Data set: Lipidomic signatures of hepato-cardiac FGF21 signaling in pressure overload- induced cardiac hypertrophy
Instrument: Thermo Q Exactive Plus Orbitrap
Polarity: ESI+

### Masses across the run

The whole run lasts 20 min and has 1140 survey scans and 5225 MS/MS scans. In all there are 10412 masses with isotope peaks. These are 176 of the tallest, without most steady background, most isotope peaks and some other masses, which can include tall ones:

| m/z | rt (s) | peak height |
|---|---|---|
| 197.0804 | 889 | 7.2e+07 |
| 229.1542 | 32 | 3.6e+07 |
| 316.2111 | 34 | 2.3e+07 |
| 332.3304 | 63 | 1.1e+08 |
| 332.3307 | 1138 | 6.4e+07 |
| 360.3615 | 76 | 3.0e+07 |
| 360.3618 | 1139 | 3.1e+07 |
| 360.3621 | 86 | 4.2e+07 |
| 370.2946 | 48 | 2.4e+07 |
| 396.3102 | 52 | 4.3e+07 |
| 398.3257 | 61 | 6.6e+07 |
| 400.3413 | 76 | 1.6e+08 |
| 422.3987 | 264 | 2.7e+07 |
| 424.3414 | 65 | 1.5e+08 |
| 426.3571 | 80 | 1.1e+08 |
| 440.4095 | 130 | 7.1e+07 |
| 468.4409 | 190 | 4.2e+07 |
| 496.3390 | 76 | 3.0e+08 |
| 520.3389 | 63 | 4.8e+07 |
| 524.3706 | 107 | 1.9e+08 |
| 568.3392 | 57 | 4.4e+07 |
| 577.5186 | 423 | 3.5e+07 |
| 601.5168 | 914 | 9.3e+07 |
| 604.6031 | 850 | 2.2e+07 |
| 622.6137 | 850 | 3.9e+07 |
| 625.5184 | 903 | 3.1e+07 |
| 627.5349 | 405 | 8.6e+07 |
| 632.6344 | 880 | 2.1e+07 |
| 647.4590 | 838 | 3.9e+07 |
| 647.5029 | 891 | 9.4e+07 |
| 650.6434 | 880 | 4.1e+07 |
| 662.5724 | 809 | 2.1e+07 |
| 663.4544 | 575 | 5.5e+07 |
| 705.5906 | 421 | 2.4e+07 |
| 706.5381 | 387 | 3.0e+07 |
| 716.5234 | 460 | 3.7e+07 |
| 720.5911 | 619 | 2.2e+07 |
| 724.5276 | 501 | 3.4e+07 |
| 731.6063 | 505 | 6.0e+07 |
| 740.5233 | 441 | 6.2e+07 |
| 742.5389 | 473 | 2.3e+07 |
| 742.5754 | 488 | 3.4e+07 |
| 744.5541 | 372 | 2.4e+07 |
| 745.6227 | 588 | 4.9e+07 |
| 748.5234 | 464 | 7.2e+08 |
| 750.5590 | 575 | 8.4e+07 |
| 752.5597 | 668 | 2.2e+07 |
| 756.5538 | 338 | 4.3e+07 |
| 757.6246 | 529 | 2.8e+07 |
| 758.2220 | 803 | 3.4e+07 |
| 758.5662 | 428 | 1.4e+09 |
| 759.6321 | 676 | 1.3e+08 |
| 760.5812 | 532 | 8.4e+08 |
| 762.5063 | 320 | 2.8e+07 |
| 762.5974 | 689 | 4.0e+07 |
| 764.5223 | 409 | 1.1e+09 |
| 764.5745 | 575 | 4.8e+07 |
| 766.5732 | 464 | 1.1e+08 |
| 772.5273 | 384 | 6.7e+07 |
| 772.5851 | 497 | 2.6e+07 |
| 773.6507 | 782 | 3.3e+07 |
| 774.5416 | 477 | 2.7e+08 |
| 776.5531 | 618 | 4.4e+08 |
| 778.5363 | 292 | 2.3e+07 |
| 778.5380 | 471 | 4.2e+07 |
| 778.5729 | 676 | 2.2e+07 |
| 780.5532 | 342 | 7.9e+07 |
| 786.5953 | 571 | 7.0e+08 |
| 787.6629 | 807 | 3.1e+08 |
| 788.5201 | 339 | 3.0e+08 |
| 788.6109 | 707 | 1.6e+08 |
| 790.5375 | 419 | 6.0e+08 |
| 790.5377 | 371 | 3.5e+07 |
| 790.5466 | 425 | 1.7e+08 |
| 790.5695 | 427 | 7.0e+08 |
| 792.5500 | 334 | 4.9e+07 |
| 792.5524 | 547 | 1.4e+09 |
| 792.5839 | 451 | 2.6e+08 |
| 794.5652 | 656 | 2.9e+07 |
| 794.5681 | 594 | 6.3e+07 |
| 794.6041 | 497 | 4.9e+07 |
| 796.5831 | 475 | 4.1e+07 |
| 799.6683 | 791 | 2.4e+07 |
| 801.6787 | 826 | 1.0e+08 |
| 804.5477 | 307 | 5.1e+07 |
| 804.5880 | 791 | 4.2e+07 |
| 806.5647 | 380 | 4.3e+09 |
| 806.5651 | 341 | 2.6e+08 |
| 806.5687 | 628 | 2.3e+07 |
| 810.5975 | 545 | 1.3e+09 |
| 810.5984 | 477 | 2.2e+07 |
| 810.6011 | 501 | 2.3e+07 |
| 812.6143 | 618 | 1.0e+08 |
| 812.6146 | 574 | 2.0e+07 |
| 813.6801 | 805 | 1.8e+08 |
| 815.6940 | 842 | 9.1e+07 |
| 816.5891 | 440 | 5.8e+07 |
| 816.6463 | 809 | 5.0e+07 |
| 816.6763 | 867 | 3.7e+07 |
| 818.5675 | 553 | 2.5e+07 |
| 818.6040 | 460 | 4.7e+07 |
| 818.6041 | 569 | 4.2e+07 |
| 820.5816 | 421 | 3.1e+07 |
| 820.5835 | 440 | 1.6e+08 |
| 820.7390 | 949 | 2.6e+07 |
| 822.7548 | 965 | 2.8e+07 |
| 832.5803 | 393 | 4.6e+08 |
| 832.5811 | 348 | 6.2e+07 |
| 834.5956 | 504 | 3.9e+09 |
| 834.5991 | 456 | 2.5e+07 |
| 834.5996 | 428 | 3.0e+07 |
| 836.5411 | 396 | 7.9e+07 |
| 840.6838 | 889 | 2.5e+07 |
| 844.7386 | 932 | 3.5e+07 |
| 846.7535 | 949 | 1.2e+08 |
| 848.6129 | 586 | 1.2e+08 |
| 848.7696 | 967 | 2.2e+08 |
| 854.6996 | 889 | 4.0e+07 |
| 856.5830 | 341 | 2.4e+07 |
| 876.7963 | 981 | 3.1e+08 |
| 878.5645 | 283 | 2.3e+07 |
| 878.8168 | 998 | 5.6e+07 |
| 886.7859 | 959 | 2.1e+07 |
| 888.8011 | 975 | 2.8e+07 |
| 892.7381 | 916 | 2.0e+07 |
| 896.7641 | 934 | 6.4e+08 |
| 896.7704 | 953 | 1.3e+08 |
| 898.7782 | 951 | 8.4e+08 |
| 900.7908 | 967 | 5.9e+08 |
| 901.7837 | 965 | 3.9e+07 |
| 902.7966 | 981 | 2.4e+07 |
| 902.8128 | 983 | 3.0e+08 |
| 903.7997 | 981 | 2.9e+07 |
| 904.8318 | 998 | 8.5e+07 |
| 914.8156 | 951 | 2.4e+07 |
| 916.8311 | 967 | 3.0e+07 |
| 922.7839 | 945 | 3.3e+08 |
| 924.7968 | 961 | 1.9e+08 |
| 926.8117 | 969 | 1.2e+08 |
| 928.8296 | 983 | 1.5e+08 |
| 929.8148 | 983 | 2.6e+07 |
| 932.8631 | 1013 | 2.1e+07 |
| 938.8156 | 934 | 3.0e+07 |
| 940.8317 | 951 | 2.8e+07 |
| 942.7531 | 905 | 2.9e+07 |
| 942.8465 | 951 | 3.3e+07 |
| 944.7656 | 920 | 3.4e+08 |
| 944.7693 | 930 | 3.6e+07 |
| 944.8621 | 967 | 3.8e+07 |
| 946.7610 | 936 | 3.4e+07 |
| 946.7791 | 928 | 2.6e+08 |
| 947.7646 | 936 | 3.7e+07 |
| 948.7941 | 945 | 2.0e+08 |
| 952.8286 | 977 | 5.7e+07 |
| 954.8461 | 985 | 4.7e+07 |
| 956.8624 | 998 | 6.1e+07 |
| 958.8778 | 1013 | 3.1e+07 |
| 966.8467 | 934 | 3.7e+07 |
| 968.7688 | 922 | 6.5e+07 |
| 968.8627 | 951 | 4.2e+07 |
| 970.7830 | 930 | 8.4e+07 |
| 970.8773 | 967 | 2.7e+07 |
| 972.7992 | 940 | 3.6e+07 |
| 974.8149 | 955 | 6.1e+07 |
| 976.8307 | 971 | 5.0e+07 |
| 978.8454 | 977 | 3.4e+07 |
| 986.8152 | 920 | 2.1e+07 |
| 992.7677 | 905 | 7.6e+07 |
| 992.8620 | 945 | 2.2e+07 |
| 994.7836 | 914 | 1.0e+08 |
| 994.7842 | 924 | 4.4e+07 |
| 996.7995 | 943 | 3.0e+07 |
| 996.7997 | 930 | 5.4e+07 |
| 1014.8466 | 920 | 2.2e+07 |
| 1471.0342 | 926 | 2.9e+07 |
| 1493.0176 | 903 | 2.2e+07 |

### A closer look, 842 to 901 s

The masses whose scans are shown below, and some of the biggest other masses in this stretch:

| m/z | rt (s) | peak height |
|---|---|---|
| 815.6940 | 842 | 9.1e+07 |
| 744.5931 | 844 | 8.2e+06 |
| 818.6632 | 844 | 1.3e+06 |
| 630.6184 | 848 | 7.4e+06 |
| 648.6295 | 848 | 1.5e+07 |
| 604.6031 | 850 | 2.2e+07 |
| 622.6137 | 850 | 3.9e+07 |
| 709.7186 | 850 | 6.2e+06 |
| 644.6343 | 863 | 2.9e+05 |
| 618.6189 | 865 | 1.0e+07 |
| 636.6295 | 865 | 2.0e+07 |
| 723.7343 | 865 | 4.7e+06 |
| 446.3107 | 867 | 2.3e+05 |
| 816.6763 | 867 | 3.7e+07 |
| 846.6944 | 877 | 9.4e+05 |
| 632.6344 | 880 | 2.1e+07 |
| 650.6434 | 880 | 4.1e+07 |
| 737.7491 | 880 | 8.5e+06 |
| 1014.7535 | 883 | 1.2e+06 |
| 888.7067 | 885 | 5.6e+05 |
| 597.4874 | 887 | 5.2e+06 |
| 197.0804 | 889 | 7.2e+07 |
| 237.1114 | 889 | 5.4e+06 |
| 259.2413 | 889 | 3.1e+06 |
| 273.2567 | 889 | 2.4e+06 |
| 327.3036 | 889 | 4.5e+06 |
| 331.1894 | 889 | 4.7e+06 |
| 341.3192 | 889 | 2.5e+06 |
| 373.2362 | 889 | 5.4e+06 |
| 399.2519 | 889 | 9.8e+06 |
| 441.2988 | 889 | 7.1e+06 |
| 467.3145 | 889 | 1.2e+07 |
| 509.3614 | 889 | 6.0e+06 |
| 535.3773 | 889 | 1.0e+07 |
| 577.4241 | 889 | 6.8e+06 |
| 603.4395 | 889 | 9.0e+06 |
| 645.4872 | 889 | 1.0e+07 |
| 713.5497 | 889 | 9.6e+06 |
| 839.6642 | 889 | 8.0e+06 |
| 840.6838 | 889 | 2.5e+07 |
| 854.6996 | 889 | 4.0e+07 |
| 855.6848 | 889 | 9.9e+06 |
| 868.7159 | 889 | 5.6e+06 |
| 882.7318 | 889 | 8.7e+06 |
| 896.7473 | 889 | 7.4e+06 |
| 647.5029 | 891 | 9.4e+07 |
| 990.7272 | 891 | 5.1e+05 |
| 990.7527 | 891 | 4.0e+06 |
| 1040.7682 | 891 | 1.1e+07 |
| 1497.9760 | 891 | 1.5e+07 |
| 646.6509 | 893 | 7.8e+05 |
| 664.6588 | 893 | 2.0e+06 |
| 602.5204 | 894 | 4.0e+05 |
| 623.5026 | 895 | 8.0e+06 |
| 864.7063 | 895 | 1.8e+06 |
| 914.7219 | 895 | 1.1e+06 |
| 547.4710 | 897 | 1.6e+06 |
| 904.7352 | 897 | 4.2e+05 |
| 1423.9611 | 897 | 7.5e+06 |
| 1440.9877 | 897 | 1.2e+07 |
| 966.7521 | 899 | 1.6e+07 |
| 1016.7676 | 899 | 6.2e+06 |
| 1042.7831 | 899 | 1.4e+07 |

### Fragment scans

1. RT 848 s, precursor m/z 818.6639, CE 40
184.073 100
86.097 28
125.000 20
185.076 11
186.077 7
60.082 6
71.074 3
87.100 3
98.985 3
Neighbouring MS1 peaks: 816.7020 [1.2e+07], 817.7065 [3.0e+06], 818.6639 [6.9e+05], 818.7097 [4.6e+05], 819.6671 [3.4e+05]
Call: [M+H]+ of PC 38:0, C46H92NO8P (rule-based lipid annotation). Only the total of carbons and double bonds is known.
Assigned peaks:
m/z 60.082 C3H10N+
m/z 86.097 C5H12N+
m/z 125.000 C2H6O4P+
m/z 184.073 C5H15NO4P+

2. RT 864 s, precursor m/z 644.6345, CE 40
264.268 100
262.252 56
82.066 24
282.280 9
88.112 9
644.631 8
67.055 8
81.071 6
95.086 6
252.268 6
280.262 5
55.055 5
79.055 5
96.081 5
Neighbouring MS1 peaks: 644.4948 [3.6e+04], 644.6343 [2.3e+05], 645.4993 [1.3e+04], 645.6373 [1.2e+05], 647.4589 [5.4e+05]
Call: [M+H-H2O]+ of Cer 43:2;O2, C43H83NO3 (rule-based lipid annotation). Sum composition; the individual chains are not resolved.
Assigned peaks:
m/z 55.055 C4H7+
m/z 67.055 C5H7+
m/z 79.055 C6H7+
m/z 81.071 C6H9+
m/z 82.066 C5H8N+
m/z 88.112 C5H14N+
m/z 95.086 C7H11+
m/z 96.081 C6H10N+
m/z 252.268 C17H34N+
m/z 262.252 C18H32N+
m/z 264.268 C18H34N+
m/z 282.280 C18H36NO+
m/z 644.631 C43H82NO2+ (precursor)

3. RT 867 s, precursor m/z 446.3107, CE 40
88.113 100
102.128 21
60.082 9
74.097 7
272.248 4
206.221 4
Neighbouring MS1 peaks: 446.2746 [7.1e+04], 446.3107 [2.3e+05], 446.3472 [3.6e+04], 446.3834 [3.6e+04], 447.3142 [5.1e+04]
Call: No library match. Tentative formulas, best first: C23H44NO7+, score 0.82. Under C23H44NO7+: assigned product ions: 102.128 C6H16N+, 88.113 C5H14N+, 74.097 C4H12N+, 60.082 C3H10N+.

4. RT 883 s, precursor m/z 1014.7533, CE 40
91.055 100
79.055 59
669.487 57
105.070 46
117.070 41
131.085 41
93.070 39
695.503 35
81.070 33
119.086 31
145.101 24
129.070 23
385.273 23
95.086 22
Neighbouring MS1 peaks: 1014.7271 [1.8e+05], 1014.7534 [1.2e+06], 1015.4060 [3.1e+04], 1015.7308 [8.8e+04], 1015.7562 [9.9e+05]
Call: Tentative composition C67H100NO6+.
Assigned peaks:
m/z 79.055 C6H7+
m/z 81.070 C6H9+
m/z 91.055 C7H7+
m/z 93.070 C7H9+
m/z 95.086 C7H11+
m/z 105.070 C8H9+
m/z 117.070 C9H9+
m/z 119.086 C9H11+
m/z 129.070 C10H9+
m/z 131.085 C10H11+
m/z 145.101 C11H13+
m/z 385.273 C25H37O3+
m/z 669.487 C45H65O4+
m/z 695.503 C47H67O4+

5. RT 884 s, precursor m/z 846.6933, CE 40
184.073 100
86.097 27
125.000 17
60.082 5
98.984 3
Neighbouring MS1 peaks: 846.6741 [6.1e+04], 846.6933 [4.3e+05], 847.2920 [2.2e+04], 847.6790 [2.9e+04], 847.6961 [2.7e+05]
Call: [M+H]+ of PC 40:0, C48H96NO8P (rule-based lipid annotation). Sum composition; the individual chains are not resolved.
Assigned peaks:
m/z 60.082 C3H10N+
m/z 86.097 C5H12N+
m/z 125.000 C2H6O4P+
m/z 184.073 C5H15NO4P+

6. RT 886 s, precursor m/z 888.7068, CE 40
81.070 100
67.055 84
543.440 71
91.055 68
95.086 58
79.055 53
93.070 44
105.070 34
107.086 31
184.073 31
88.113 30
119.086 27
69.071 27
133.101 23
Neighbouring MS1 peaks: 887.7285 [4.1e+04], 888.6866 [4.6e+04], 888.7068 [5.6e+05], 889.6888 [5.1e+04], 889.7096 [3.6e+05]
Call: Precursor ion composition C57H94NO6+; no structure assigned.
Assigned peaks:
m/z 67.055 C5H7+
m/z 69.071 C5H9+
m/z 79.055 C6H7+
m/z 81.070 C6H9+
m/z 88.113 C5H14N+
m/z 91.055 C7H7+
m/z 93.070 C7H9+
m/z 95.086 C7H11+
m/z 105.070 C8H9+
m/z 107.086 C8H11+
m/z 119.086 C9H11+
m/z 133.101 C10H13+
m/z 543.440 C35H59O4+

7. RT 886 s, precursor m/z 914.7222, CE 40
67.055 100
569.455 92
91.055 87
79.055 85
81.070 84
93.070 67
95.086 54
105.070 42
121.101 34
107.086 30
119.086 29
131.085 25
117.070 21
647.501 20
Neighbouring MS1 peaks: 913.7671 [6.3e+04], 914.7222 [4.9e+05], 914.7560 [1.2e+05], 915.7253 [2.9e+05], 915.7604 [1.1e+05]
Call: Composition C59H96NO6+; not identified further. Confidence 1.00. Class: Glycerolipids.
Assigned peaks:
m/z 67.055 C5H7+
m/z 79.055 C6H7+
m/z 81.070 C6H9+
m/z 91.055 C7H7+
m/z 93.070 C7H9+
m/z 95.086 C7H11+
m/z 105.070 C8H9+
m/z 107.086 C8H11+
m/z 117.070 C9H9+
m/z 119.086 C9H11+
m/z 121.101 C9H13+
m/z 131.085 C10H11+
m/z 569.455 C37H61O4+

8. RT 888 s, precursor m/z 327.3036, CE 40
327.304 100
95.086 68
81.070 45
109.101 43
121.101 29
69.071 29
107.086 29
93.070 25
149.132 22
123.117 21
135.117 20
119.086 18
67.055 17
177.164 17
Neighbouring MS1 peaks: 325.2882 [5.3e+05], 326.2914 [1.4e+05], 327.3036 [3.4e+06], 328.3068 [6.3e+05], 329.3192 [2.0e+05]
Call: Composition C24H39+; not identified further. Confidence 0.92.
Assigned peaks:
m/z 67.055 C5H7+
m/z 69.071 C5H9+
m/z 81.070 C6H9+
m/z 93.070 C7H9+
m/z 95.086 C7H11+
m/z 107.086 C8H11+
m/z 109.101 C8H13+
m/z 119.086 C9H11+
m/z 121.101 C9H13+
m/z 123.117 C9H15+
m/z 135.117 C10H15+
m/z 149.132 C11H17+
m/z 177.164 C13H21+
m/z 327.304 C24H39+ (precursor)

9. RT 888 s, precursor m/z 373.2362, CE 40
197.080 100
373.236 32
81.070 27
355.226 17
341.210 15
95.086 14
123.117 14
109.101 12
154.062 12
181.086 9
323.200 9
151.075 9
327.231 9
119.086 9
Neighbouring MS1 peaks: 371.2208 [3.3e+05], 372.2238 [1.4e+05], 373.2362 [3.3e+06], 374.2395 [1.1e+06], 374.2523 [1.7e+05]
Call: Composition C23H33O4+; not identified further. Confidence 0.98.
Assigned peaks:
m/z 81.070 C6H9+
m/z 95.086 C7H11+
m/z 109.101 C8H13+
m/z 119.086 C9H11+
m/z 123.117 C9H15+
m/z 151.075 C9H11O2+
m/z 154.062 C8H10O3+•
m/z 181.086 C10H13O3+
m/z 197.080 C10H13O4+
m/z 323.200 C22H27O2+
m/z 327.231 C22H31O2+
m/z 341.210 C22H29O3+
m/z 373.236 C23H33O4+ (precursor)

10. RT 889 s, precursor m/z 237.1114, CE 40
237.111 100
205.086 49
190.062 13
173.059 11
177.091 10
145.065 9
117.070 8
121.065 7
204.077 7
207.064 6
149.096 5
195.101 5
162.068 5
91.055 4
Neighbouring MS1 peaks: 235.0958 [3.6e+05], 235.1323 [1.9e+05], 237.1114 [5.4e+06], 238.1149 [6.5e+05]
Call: Composition C13H17O4+; not identified further. Confidence 1.00. Class: Benzopyrans.
Assigned peaks:
m/z 91.055 C7H7+
m/z 117.070 C9H9+
m/z 121.065 C8H9O+
m/z 145.065 C10H9O+
m/z 149.096 C10H13O+
m/z 173.059 C11H9O2+
m/z 177.091 C11H13O2+
m/z 190.062 C11H10O3+•
m/z 205.086 C12H13O3+
m/z 237.111 C13H17O4+ (precursor)

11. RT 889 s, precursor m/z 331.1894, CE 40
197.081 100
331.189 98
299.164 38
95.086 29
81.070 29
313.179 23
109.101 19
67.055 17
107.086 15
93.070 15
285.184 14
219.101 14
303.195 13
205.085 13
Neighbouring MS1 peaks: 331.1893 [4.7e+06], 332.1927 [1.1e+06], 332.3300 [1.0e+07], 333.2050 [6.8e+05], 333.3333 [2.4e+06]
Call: Composition C20H27O4+; not identified further. Confidence 0.99.
Assigned peaks:
m/z 67.055 C5H7+
m/z 81.070 C6H9+
m/z 93.070 C7H9+
m/z 95.086 C7H11+
m/z 107.086 C8H11+
m/z 109.101 C8H13+
m/z 197.081 C10H13O4+
m/z 205.085 C12H13O3+
m/z 219.101 C13H15O3+
m/z 299.164 C19H23O3+
m/z 303.195 C19H27O3+
m/z 331.189 C20H27O4+ (precursor)

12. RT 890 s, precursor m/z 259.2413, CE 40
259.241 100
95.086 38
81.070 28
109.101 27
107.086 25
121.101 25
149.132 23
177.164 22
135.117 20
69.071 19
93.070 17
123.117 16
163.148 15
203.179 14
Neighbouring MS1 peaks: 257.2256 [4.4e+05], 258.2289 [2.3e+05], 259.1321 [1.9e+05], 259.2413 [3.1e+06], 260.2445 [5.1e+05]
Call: Composition C19H31+; not identified further. Confidence 1.00.
Assigned peaks:
m/z 69.071 C5H9+
m/z 81.070 C6H9+
m/z 93.070 C7H9+
m/z 95.086 C7H11+
m/z 107.086 C8H11+
m/z 109.101 C8H13+
m/z 121.101 C9H13+
m/z 123.117 C9H15+
m/z 135.117 C10H15+
m/z 149.132 C11H17+
m/z 163.148 C12H19+
m/z 177.164 C13H21+
m/z 259.241 C19H31+ (precursor)

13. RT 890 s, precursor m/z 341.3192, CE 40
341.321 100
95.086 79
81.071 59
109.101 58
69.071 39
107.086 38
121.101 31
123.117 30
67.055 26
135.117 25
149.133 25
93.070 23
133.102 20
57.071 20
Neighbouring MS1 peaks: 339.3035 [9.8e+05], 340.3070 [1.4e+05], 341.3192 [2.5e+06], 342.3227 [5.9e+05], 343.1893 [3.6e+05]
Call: Composition C25H41+; not identified further. Confidence 1.00.
Assigned peaks:
m/z 57.071 C4H9+
m/z 67.055 C5H7+
m/z 69.071 C5H9+
m/z 81.071 C6H9+
m/z 93.070 C7H9+
m/z 95.086 C7H11+
m/z 107.086 C8H11+
m/z 109.101 C8H13+
m/z 121.101 C9H13+
m/z 123.117 C9H15+
m/z 133.102 C10H13+
m/z 135.117 C10H15+
m/z 149.133 C11H17+
m/z 341.321 C25H41+ (precursor)

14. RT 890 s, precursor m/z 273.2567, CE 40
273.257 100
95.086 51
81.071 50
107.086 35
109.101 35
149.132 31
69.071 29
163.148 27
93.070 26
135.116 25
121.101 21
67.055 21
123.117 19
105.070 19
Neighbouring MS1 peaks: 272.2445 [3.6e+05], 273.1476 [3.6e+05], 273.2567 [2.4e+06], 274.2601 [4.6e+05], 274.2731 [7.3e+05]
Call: Composition C20H33+; not identified further. Confidence 1.00.
Assigned peaks:
m/z 67.055 C5H7+
m/z 69.071 C5H9+
m/z 81.071 C6H9+
m/z 93.070 C7H9+
m/z 95.086 C7H11+
m/z 105.070 C8H9+
m/z 107.086 C8H11+
m/z 109.101 C8H13+
m/z 121.101 C9H13+
m/z 123.117 C9H15+
m/z 135.116 C10H15+
m/z 149.132 C11H17+
m/z 163.148 C12H19+
m/z 273.257 C20H33+ (precursor)

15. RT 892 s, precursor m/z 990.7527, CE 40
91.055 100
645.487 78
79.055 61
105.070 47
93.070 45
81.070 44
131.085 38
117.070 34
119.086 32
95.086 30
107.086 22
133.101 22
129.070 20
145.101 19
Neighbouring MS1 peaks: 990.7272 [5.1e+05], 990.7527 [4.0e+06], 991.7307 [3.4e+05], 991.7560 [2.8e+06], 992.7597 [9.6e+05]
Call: Ion C65H100NO6+, likely [M+NH4]+ of C65H96O6; structure open. Confidence 0.99. Class: Glycerolipids.
Assigned peaks:
m/z 79.055 C6H7+
m/z 81.070 C6H9+
m/z 91.055 C7H7+
m/z 93.070 C7H9+
m/z 95.086 C7H11+
m/z 105.070 C8H9+
m/z 107.086 C8H11+
m/z 117.070 C9H9+
m/z 119.086 C9H11+
m/z 129.070 C10H9+
m/z 131.085 C10H11+
m/z 133.101 C10H13+
m/z 145.101 C11H13+
m/z 645.487 C43H65O4+

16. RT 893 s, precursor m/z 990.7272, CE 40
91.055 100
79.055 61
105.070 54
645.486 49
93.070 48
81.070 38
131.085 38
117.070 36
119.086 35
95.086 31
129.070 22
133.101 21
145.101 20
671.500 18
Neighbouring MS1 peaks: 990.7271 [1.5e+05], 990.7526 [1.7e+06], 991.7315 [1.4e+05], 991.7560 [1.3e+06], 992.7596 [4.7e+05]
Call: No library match. No confident formula. Fragments with one fitting formula: 145.101 C11H13+, 133.101 C10H13+, 131.085 C10H11+, 129.070 C10H9+, 119.086 C9H11+, 117.070 C9H9+, 105.070 C8H9+, 95.086 C7H11+, 93.070 C7H9+, 91.055 C7H7+, 81.070 C6H9+, 79.055 C6H7+. Commonly read as 91.055 (benzyl or tropylium), though other structures fit. The spectrum may be mixed.

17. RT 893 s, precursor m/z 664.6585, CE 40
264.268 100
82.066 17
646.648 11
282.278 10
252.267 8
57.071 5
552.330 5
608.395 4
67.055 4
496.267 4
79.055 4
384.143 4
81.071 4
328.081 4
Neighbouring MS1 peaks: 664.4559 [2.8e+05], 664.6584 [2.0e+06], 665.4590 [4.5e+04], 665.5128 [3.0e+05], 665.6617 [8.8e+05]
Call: Cer 18:1;O2/25:0, C43H85NO3, [M+H]+; ceramide by its class-specific fragments. Double-bond positions are not determined.
Assigned peaks:
m/z 57.071 C4H9+
m/z 67.055 C5H7+
m/z 79.055 C6H7+
m/z 81.071 C6H9+
m/z 82.066 C5H8N+

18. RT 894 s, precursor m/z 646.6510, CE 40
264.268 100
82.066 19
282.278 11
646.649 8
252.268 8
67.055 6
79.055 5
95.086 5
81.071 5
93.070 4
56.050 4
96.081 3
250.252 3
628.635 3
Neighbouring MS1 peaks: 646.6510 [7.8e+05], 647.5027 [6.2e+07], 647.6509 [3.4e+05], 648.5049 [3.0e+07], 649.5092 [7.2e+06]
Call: [M+H-H2O]+ of Cer 18:1;O2/25:0, C43H85NO3 (rule-based lipid annotation). Double-bond positions are not determined.
Assigned peaks:
m/z 67.055 C5H7+
m/z 79.055 C6H7+
m/z 81.071 C6H9+
m/z 82.066 C5H8N+
m/z 95.086 C7H11+
m/z 252.268 C17H34N+
m/z 646.649 C43H84NO2+ (precursor)

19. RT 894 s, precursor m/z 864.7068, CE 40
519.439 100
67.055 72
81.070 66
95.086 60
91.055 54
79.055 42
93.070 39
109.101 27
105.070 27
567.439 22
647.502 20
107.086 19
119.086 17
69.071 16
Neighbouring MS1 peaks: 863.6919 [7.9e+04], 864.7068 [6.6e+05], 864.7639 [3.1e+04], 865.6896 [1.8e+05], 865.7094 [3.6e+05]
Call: [M+NH4]+ of TG 52:8, C55H90O6 (rule-based lipid annotation).
Assigned peaks:
m/z 67.055 C5H7+
m/z 69.071 C5H9+
m/z 79.055 C6H7+
m/z 81.070 C6H9+
m/z 91.055 C7H7+
m/z 93.070 C7H9+
m/z 95.086 C7H11+
m/z 105.070 C8H9+
m/z 107.086 C8H11+
m/z 109.101 C8H13+
m/z 119.086 C9H11+
m/z 647.502 C43H67O4+

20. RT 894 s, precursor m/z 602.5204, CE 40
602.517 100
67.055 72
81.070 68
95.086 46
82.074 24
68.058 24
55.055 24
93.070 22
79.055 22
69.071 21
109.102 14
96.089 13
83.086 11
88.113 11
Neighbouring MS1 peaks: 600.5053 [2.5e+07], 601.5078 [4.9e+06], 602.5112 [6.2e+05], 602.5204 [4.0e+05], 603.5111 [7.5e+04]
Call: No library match. No confident formula. Fragments with one fitting formula: 109.102 C8H13+, 95.086 C7H11+, 93.070 C7H9+, 88.113 C5H14N+, 83.086 C6H11+, 81.070 C6H9+, 79.055 C6H7+, 69.071 C5H9+, 67.055 C5H7+, 55.055 C4H7+. The spectrum may be mixed.

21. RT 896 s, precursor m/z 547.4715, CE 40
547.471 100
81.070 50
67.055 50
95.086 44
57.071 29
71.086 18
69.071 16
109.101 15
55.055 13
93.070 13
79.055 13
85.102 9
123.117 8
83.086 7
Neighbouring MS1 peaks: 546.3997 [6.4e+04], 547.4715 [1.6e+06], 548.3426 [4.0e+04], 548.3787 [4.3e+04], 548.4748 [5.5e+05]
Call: Composition C35H63O4+; not identified further. Confidence 0.99. Class: Glycerolipids.
Assigned peaks:
m/z 55.055 C4H7+
m/z 57.071 C4H9+
m/z 67.055 C5H7+
m/z 69.071 C5H9+
m/z 71.086 C5H11+
m/z 79.055 C6H7+
m/z 81.070 C6H9+
m/z 83.086 C6H11+
m/z 85.102 C6H13+
m/z 93.070 C7H9+
m/z 95.086 C7H11+
m/z 109.101 C8H13+
m/z 123.117 C9H15+
m/z 547.471 C35H63O4+ (precursor)

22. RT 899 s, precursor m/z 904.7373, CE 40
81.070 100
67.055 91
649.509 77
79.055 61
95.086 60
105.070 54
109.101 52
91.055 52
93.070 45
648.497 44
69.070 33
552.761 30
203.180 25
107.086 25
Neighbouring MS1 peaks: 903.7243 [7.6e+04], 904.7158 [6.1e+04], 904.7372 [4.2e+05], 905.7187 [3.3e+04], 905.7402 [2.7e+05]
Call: Tentative composition C58H98NO6+. Confidence 0.85.
Assigned peaks:
m/z 67.055 C5H7+
m/z 69.070 C5H9+
m/z 79.055 C6H7+
m/z 81.070 C6H9+
m/z 91.055 C7H7+
m/z 93.070 C7H9+
m/z 95.086 C7H11+
m/z 105.070 C8H9+
m/z 107.086 C8H11+
m/z 109.101 C8H13+
m/z 203.180 C15H23+
m/z 648.497 C42H66NO4+
m/z 649.509 C42H67NO4+•

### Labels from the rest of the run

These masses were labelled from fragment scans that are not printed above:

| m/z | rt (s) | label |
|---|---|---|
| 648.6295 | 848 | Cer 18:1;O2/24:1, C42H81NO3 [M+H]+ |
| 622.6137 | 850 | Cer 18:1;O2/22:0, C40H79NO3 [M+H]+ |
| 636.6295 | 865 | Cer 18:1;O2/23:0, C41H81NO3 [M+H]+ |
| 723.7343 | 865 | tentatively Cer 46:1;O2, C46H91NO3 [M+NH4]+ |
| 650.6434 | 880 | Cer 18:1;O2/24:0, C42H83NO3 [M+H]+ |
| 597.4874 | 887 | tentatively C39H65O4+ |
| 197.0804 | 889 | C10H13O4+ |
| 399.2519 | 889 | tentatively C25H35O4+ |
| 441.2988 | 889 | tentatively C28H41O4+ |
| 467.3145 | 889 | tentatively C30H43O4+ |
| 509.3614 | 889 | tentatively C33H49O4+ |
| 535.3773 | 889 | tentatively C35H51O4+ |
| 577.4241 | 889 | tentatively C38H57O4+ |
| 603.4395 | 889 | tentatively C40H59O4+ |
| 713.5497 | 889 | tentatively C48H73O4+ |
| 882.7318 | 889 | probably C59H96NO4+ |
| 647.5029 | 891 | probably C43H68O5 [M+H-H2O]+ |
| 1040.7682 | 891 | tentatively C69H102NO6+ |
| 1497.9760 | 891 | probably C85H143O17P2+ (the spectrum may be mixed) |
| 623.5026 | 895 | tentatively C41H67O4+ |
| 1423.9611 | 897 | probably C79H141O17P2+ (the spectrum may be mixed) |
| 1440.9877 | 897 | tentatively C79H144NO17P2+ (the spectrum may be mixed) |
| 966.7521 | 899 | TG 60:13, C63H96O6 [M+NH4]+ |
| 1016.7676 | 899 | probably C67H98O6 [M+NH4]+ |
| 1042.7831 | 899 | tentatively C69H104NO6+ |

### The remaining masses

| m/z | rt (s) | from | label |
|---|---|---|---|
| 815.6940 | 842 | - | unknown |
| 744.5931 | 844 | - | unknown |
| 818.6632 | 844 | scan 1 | PC 38:0, C46H92NO8P [M+H]+ |
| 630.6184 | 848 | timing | probably [M+H-H2O]+ of the molecule that gives 648.6295 (Cer 18:1;O2/24:1) |
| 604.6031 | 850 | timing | probably [M+H-H2O]+ of the molecule that gives 622.6137 (Cer 18:1;O2/22:0) |
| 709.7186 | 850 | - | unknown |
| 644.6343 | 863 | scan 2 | Cer 43:2;O2, C43H83NO3 [M+H-H2O]+ |
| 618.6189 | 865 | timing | probably [M+H-H2O]+ of the molecule that gives 636.6295 (Cer 18:1;O2/23:0) |
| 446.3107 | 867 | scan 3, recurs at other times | unknown (perhaps background, or a peak's tail) |
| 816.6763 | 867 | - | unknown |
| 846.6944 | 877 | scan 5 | PC 40:0, C48H96NO8P [M+H]+ |
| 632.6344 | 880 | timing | probably [M+H-H2O]+ of the molecule that gives 650.6434 (Cer 18:1;O2/24:0) |
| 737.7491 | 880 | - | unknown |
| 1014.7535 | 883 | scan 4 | tentatively C67H100NO6+ |
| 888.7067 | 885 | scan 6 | C57H94NO6+ |
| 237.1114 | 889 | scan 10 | C13H17O4+ |
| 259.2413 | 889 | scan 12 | C19H31+ |
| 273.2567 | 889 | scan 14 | C20H33+ |
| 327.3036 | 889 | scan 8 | C24H39+ |
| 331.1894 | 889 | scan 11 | C20H27O4+ |
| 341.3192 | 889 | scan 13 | C25H41+ |
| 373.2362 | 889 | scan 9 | C23H33O4+ |
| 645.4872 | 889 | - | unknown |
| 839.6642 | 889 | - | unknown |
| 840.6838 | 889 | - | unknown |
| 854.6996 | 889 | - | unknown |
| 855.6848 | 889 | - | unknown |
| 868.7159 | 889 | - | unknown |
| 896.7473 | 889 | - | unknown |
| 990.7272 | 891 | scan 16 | unknown |
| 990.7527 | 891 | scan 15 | probably C65H96O6 [M+NH4]+ |
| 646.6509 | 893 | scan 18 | Cer 18:1;O2/25:0, C43H85NO3 [M+H-H2O]+ |
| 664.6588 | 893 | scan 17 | Cer 18:1;O2/25:0, C43H85NO3 [M+H]+ |
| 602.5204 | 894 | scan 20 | unknown |
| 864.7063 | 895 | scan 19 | TG 52:8, C55H90O6 [M+NH4]+ |
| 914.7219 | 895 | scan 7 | C59H96NO6+ |
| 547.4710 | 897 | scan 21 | C35H63O4+ |
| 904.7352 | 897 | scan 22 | tentatively C58H98NO6+ |

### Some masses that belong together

- At 848 s, 2 masses probably come from one molecule, Cer 18:1;O2/24:1 (C42H81NO3): 648.6295 [M+H]+ and 630.6184 [M+H-H2O]+.
- At 850 s, 2 masses probably come from one molecule, Cer 18:1;O2/22:0 (C40H79NO3): 622.6137 [M+H]+ and 604.6031 [M+H-H2O]+.
- At 865 s, 2 masses probably come from one molecule, Cer 18:1;O2/23:0 (C41H81NO3): 636.6295 [M+H]+ and 618.6189 [M+H-H2O]+.
- At 880 s, 2 masses probably come from one molecule, Cer 18:1;O2/24:0 (C42H83NO3): 650.6434 [M+H]+ and 632.6344 [M+H-H2O]+.